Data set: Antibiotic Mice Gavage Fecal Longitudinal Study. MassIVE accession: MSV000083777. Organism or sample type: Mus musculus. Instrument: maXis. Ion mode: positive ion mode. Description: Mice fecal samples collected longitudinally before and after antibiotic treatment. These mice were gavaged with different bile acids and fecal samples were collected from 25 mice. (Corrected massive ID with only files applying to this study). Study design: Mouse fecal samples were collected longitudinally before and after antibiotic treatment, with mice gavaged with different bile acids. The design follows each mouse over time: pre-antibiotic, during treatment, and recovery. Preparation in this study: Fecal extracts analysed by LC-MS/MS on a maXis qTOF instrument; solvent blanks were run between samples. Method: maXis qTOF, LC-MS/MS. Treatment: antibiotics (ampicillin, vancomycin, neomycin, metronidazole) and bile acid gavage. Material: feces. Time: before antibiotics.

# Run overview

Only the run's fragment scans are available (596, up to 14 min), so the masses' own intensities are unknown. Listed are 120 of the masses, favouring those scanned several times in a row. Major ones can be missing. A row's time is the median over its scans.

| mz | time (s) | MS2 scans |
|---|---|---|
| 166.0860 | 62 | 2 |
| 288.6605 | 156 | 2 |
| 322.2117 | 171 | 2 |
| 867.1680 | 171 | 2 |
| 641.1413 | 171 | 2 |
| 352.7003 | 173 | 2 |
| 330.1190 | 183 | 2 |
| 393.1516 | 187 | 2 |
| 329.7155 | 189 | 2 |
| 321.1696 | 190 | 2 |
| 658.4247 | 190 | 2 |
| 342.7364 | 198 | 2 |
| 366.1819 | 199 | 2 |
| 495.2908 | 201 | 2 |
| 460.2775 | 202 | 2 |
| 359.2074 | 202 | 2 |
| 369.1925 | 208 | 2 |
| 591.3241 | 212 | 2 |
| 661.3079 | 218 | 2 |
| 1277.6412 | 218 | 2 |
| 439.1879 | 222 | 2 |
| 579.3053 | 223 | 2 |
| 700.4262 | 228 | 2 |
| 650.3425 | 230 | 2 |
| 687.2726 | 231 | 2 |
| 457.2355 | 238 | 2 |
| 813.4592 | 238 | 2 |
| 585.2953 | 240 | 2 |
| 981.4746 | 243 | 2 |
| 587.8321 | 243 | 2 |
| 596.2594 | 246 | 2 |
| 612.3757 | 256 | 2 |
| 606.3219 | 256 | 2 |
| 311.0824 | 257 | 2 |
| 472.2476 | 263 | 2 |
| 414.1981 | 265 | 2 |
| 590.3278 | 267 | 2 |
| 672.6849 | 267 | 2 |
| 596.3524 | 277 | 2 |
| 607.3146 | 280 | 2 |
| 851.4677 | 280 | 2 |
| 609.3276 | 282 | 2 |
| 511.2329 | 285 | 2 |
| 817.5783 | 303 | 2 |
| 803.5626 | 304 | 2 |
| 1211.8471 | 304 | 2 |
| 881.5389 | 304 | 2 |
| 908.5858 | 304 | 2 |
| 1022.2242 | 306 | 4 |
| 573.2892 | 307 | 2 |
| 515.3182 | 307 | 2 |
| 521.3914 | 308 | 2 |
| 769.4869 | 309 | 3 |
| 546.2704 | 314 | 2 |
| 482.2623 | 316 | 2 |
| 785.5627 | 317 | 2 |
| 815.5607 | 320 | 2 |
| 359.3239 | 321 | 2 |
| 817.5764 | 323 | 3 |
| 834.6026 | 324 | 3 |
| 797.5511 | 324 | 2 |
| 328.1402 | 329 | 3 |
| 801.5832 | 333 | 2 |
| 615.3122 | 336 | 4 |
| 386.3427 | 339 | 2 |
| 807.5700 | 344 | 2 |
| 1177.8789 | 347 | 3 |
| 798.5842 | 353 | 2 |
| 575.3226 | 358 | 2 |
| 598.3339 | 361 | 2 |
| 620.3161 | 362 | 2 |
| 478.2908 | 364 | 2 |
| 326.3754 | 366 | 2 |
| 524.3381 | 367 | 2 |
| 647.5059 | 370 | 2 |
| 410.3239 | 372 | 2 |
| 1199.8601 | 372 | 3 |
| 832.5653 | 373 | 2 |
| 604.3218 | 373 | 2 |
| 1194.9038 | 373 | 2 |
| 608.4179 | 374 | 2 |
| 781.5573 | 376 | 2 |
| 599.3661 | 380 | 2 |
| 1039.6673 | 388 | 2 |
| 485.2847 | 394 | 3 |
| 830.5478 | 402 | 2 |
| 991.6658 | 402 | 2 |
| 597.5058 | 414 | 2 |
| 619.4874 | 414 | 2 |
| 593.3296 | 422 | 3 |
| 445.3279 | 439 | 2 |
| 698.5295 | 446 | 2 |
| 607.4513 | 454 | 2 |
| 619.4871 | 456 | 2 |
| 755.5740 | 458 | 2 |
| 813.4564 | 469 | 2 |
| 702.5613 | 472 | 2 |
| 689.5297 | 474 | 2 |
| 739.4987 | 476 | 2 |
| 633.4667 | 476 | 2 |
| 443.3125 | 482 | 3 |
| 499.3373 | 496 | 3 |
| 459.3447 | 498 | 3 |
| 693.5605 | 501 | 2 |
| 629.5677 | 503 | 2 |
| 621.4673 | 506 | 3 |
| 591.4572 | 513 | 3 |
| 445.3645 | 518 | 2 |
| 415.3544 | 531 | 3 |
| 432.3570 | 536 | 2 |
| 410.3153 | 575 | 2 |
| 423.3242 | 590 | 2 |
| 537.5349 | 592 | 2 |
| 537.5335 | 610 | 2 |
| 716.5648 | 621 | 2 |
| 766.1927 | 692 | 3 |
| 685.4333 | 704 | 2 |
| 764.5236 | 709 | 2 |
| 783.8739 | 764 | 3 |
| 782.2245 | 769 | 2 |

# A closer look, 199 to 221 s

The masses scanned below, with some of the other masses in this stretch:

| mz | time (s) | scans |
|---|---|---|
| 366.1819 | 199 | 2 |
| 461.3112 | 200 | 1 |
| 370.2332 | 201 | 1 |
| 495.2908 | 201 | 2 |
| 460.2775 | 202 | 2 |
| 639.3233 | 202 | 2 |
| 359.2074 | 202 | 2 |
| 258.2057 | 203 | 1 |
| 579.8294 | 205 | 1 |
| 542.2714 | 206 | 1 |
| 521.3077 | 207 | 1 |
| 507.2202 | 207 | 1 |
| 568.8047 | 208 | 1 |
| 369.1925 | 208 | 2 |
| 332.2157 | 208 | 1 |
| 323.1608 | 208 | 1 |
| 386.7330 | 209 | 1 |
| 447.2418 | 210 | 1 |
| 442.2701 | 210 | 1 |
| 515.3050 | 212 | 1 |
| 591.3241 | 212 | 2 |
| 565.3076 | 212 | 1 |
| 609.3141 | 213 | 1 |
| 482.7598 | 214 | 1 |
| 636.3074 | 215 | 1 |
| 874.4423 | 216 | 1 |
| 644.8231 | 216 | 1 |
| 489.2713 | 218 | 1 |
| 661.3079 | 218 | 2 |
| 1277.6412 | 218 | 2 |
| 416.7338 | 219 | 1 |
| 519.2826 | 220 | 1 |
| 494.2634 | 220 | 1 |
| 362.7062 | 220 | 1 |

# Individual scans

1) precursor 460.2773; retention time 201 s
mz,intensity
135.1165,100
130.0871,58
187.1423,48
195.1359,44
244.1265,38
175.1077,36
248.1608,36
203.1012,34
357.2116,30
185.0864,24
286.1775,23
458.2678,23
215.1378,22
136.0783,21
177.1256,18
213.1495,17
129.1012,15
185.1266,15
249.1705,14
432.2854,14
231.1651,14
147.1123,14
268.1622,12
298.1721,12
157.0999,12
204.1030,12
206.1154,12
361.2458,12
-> Best ion formula, uncertain: C25H38N3O5+. This ion alone may not settle the call. Confidence 0.69.
Annotated peaks:
  129.1012 C6H13N2O+
  130.0871 C6H12NO2+
  135.1165 C10H15+
  147.1123 C6H15N2O2+
  157.0999 C12H13+
  175.1077 C7H15N2O3+
  185.1266 C9H17N2O2+
  187.1423 C9H19N2O2+
  203.1012 C8H15N2O4+
  213.1495 C12H21O3+
  215.1378 C10H19N2O3+
  248.1608 C10H22N3O4+
  249.1705 C12H25O5+
  361.2458 C21H33N2O3+
  432.2854 C24H38N3O4+

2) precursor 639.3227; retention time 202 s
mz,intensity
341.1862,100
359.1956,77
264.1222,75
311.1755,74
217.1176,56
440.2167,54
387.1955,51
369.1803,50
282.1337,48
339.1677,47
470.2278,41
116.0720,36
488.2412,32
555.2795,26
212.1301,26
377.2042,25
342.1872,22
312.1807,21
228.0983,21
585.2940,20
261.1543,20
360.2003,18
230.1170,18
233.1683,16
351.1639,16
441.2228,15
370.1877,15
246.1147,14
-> Likely formula C30H46N4O11 ([M+H]+, ion C30H47N4O11+). Confidence 0.92.
Annotated peaks:
  116.0720 C5H10NO2+
  217.1176 C9H17N2O4+
  228.0983 C9H14N3O4+
  230.1170 C14H16NO2+
  261.1543 C10H21N4O4+
  264.1222 C14H18NO4+
  282.1337 C14H20NO5+
  311.1755 C19H23N2O2+
  341.1862 C20H25N2O3+
  370.1877 C18H28NO7+
  387.1955 C14H31N2O10+
  488.2412 C25H34N3O7+
  585.2940 C30H41N4O8+
Ranked candidates for C30H46N4O11 [M+H]+:
  CC(C)CC(NC(=O)C(Cc1ccccc1)NCC(=O)C(O)C(O)C(O)CO)C(=O)NC(C(=O)N1CCCC1C(=O)O)C(C)O (in silico) 0.12
  other 0.88

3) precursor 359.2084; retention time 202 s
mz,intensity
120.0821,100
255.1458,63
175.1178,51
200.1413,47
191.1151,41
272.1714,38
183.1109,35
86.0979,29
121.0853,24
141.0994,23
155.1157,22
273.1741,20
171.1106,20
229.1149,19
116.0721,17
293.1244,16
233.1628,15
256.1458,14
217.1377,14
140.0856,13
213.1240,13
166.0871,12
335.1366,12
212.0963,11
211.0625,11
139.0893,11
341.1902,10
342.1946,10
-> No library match. No confident formula. Small ions: 116.0721 C5H10NO2+, 86.0979 C5H12N+.

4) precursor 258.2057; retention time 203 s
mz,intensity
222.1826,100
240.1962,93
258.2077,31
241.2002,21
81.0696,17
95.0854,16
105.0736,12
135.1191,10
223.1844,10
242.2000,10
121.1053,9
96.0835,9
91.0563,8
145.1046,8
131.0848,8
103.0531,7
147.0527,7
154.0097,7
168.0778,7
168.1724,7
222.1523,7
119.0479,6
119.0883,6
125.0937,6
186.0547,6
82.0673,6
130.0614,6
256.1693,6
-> Best ion formula, uncertain: C14H28NO3+.

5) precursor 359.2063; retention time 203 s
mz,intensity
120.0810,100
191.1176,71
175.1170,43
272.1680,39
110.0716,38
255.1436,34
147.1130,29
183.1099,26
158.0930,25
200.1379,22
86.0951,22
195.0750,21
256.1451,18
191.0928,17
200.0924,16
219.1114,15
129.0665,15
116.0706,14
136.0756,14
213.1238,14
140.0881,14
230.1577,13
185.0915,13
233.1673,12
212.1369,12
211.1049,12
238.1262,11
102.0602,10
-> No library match. No confident formula. Small ions: 120.0810 C8H10N+, 116.0706 C5H10NO2+, 86.0951 C5H12N+. Commonly read as 120.0810 (phenylalanine immonium), 86.0951 (leucine or isoleucine immonium), though other structures fit.

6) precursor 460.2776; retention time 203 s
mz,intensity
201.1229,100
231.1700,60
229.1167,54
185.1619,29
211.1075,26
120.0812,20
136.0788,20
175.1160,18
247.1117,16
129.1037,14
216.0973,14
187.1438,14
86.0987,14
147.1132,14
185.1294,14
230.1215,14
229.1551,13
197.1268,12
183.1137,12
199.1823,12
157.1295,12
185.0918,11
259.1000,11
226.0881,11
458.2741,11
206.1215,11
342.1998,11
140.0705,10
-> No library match. No confident formula. Small ions: 129.1037 C6H13N2O+, 120.0812 C8H10N+. Commonly read as 120.0812 (phenylalanine immonium), though other structures fit.

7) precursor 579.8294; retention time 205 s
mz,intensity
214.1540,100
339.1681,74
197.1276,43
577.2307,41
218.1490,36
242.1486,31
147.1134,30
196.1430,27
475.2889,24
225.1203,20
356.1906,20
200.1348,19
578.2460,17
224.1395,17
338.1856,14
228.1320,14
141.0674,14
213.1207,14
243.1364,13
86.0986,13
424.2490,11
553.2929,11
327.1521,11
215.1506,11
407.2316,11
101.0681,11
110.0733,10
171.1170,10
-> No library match. No confident formula. Small ions: 171.1170 C13H15+.

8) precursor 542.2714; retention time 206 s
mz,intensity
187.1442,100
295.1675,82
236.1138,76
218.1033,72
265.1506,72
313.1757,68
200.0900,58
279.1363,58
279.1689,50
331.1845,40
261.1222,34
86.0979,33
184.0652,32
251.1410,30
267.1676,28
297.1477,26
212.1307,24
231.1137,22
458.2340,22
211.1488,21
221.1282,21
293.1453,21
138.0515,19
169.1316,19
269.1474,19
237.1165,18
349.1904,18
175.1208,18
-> Likely formula C25H39N3O10 ([M+H]+, ion C25H40N3O10+). This scan alone may not settle the call. Confidence 0.82.
Annotated peaks:
  86.0979 C5H12N+
  187.1442 C9H19N2O2+
  200.0900 C9H14NO4+
  211.1488 C16H19+
  218.1033 C9H16NO5+
  221.1282 C12H17N2O2+
  231.1137 C13H15N2O2+
  236.1138 C9H18NO6+
  261.1222 C14H17N2O3+
  269.1474 C13H21N2O4+
  279.1689 C15H23N2O3+
  297.1477 C19H21O3+
  313.1757 C15H25N2O5+
  331.1845 C15H27N2O6+
  349.1904 C22H25N2O2+
  458.2340 C22H36NO9+
Ranked candidates for C25H39N3O10 [M+H]+:
  CC(C)CC(NC(=O)C(NCC(=O)C(O)C(O)C(O)CO)C(C)O)C(=O)NC(Cc1ccccc1)C(=O)O (in silico) 0.15
  other 0.85

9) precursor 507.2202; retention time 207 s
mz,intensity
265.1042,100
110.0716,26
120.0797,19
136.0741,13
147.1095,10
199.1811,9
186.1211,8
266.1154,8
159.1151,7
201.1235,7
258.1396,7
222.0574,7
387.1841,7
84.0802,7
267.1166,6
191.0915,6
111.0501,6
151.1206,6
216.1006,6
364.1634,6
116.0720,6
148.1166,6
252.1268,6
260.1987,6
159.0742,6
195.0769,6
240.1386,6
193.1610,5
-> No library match. No confident formula. Small ions: 116.0720 C5H10NO2+, 84.0802 C5H10N+.

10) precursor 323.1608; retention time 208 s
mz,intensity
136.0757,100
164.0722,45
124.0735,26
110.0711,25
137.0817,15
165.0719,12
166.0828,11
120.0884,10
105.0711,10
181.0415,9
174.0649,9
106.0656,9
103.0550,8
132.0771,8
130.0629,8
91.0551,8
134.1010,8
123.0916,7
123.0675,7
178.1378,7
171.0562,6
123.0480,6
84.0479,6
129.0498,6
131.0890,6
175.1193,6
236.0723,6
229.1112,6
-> Best ion formula, uncertain: C16H23N2O5+. This scan alone may not settle the call. Confidence 0.81.
Annotated peaks:
  91.0551 C7H7+
  103.0550 C8H7+
  105.0711 C8H9+
  106.0656 C7H8N+
  123.0916 C7H11N2+
  136.0757 C8H10NO+
  164.0722 C9H10NO2+
  171.0562 C10H7N2O+

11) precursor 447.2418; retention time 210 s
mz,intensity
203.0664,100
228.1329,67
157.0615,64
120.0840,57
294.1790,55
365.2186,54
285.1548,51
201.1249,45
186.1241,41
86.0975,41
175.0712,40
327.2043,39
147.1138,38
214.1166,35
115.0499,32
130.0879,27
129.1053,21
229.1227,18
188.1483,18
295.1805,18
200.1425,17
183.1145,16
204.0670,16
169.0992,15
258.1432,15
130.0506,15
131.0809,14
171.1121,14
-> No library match. No confident formula. Small ions: 86.0975 C5H12N+. Commonly read as 86.0975 (leucine or isoleucine immonium), though other structures fit.

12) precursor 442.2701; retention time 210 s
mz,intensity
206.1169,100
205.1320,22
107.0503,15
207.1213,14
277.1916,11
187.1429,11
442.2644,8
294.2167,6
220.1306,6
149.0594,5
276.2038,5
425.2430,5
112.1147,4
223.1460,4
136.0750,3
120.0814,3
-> Likely formula C25H35N3O4 ([M+H]+, ion C25H36N3O4+). Confidence 0.85. Class: Phenols.
Annotated peaks:
  107.0503 C7H7O+
  149.0594 C9H9O2+
  187.1429 C9H19N2O2+
  205.1320 C12H17N2O+
  206.1169 C12H16NO2+
  220.1306 C8H18N3O4+
  277.1916 C16H25N2O2+
  294.2167 C16H28N3O2+
  425.2430 C25H33N2O4+
Ranked candidates for C25H35N3O4 [M+H]+:
  NCCCCN(CCCNC(=O)CCc1ccc(O)cc1)C(=O)CCc1ccc(O)cc1 (in silico) 0.11
  O=C(CCc1ccc(O)cc1)NCCCCNCCCNC(=O)CCc1ccc(O)cc1 (in silico) 0.05
  other 0.84

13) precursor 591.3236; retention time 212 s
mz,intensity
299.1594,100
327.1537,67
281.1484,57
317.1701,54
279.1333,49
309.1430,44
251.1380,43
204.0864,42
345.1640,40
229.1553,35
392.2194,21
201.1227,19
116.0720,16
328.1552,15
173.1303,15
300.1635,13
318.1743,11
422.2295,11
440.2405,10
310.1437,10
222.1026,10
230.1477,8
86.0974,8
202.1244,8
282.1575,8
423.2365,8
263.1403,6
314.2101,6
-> Likely formula C26H46N4O11 ([M+H]+, ion C26H47N4O11+). Confidence 0.74.
Annotated peaks:
  86.0974 C5H12N+
  116.0720 C5H10NO2+
  201.1227 C9H17N2O3+
  204.0864 C8H14NO5+
  222.1026 C14H12N3+
  229.1553 C11H21N2O3+
  230.1477 C10H20N3O3+
  251.1380 C13H19N2O3+
  279.1333 C14H19N2O4+
  281.1484 C14H21N2O4+
  299.1594 C14H23N2O5+
  317.1701 C14H25N2O6+
  440.2405 C21H34N3O7+

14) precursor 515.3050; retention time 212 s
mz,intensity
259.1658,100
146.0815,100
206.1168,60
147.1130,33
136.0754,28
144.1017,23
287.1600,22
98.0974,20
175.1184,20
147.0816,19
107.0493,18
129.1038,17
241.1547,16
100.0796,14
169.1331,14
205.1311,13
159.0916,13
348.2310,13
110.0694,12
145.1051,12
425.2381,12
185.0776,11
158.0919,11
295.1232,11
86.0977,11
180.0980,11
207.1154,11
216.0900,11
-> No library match. No confident formula. Small ions: 129.1038 C6H13N2O+, 98.0974 C6H12N+, 86.0977 C5H12N+.

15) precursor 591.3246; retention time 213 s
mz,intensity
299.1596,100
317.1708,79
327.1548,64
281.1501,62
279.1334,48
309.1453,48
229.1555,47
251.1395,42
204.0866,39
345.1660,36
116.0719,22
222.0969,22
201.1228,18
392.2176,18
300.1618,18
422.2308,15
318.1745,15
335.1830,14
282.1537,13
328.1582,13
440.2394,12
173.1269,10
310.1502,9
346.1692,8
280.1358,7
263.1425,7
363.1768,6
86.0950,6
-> Likely formula C26H46N4O11 ([M+H]+, ion C26H47N4O11+). Confidence 0.75.
Annotated peaks:
  86.0950 C5H12N+
  116.0719 C5H10NO2+
  173.1269 C8H17N2O2+
  201.1228 C9H17N2O3+
  204.0866 C8H14NO5+
  222.0969 C8H16NO6+
  229.1555 C11H21N2O3+
  251.1395 C13H19N2O3+
  263.1425 C19H19O+
  279.1334 C14H19N2O4+
  281.1501 C14H21N2O4+
  299.1596 C14H23N2O5+
  317.1708 C14H25N2O6+
  327.1548 C15H23N2O6+
  345.1660 C15H25N2O7+
  363.1768 C15H27N2O8+
  440.2394 C21H34N3O7+

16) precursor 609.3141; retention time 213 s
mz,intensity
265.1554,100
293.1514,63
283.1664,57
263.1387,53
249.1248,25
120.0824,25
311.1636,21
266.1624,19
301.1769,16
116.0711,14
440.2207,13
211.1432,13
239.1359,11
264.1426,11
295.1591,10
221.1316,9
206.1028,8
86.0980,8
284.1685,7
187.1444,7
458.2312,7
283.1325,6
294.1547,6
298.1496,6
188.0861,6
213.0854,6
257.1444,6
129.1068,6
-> Best ion formula, uncertain: C29H45N4O10+. Confidence 0.52.
Annotated peaks:
  86.0980 C5H12N+
  116.0711 C5H10NO2+
  187.1444 C9H19N2O2+
  206.1028 C8H16NO5+
  211.1432 C11H19N2O2+
  213.0854 C9H13N2O4+
  221.1316 C17H17+
  239.1359 C7H19N4O5+
  257.1444 C7H21N4O6+
  263.1387 C14H19N2O3+
  265.1554 C14H21N2O3+
  283.1325 C18H19O3+
  295.1591 C10H23N4O6+
  298.1496 C11H24NO8+
  311.1636 C20H23O3+
  440.2207 C17H34N3O10+

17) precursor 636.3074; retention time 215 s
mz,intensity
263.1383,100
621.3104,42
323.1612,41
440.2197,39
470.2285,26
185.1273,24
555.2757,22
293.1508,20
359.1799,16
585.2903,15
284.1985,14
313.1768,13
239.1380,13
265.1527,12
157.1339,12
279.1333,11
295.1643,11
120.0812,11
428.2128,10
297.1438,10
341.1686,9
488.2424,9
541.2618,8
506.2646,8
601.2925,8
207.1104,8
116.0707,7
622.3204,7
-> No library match. No confident formula. Small ions: 120.0812 C8H10N+, 116.0707 C5H10NO2+.

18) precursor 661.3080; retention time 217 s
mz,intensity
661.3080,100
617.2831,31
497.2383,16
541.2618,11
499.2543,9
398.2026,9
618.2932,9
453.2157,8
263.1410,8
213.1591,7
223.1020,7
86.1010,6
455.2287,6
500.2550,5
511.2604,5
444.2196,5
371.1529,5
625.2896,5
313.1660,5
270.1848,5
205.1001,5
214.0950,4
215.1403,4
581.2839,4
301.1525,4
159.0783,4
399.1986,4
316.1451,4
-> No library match. No confident formula. Neutral losses: 2 H2O to 625.2896, C6H10O5 to 499.2543.

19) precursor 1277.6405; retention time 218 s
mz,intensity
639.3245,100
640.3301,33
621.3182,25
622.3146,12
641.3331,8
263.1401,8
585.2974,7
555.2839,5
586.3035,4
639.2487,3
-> Best ion formula, uncertain: C60H93N8O22+. This ion alone may not settle the call. Some main peaks are unassigned, so the spectrum may be mixed.

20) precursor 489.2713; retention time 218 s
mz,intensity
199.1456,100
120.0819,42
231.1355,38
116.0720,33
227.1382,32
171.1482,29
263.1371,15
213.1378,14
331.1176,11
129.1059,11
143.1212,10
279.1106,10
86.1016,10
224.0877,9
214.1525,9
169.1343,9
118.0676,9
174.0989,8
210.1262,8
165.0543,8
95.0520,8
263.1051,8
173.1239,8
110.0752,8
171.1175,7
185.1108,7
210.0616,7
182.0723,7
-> Likely formula C25H36N4O6 ([M+H]+, ion C25H37N4O6+). This scan alone may not settle the call. Confidence 0.86.
Annotated peaks:
  116.0720 C5H10NO2+
  120.0819 C8H10N+
  165.0543 C9H9O3+
  169.1343 C9H17N2O+
  171.1175 C13H15+
  171.1482 C9H19N2O+
  182.0723 C11H8N3+
  199.1456 C10H19N2O2+
  210.1262 C15H16N+
  213.1378 C14H17N2+
  224.0877 C6H14N3O6+
  227.1382 C11H19N2O3+
  279.1106 C12H15N4O4+
  331.1176 C18H19O6+

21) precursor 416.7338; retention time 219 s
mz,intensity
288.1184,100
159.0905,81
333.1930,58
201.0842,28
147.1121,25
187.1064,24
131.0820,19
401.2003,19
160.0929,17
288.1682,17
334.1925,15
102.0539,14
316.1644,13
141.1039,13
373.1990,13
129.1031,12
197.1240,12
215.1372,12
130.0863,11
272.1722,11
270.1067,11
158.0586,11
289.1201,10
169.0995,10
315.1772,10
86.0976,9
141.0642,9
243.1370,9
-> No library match. No confident formula. Small ions: 102.0539 C4H8NO2+, 86.0976 C5H12N+.

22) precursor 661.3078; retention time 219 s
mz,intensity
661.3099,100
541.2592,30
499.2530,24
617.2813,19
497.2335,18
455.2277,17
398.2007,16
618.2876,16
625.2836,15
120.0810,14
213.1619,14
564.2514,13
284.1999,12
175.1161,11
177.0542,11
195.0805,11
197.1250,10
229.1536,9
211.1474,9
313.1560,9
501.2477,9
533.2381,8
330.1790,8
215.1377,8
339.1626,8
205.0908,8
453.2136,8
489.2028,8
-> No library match. No confident formula. Small ions: 120.0810 C8H10N+. Commonly read as 120.0810 (phenylalanine immonium), though other structures fit.

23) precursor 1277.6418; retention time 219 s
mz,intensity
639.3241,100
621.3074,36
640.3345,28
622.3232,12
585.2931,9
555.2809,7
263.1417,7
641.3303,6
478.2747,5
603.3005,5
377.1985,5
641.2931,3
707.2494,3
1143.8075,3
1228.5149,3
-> Best ion formula, uncertain: C60H93N8O22+. This ion alone may not settle the call. Some main peaks are unassigned, so the spectrum may be mixed.

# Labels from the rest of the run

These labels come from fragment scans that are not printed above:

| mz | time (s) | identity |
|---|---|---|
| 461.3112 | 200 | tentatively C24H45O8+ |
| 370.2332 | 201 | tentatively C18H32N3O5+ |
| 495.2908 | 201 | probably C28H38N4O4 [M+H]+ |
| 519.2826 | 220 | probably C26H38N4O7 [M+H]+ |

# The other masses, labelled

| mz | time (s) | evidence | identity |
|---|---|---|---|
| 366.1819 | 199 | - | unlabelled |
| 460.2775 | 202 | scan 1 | tentatively C25H38N3O5+ |
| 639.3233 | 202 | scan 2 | probably C30H46N4O11 [M+H]+ |
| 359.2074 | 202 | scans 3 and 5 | unlabelled |
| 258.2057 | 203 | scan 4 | tentatively C14H28NO3+ |
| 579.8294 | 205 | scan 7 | unlabelled |
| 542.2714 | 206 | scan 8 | probably C25H39N3O10 [M+H]+ |
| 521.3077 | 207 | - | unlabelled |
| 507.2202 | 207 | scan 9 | unlabelled |
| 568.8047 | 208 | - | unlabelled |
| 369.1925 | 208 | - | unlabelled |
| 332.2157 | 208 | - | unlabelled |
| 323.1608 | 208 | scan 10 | tentatively C16H23N2O5+ |
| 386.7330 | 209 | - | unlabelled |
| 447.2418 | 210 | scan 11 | unlabelled |
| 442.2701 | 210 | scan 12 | probably C25H35N3O4 [M+H]+ |
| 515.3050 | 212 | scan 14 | unlabelled |
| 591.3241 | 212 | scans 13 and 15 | probably C26H46N4O11 [M+H]+ |
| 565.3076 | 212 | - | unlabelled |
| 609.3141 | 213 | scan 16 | tentatively C29H45N4O10+ |
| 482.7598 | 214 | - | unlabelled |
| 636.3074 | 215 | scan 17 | unlabelled |
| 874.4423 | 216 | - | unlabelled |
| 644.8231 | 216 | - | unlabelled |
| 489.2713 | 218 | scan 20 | probably C25H36N4O6 [M+H]+ |
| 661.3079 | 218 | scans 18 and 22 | unlabelled |
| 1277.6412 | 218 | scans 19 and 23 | tentatively C60H93N8O22+ (the spectrum may be mixed) |
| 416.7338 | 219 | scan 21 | unlabelled |
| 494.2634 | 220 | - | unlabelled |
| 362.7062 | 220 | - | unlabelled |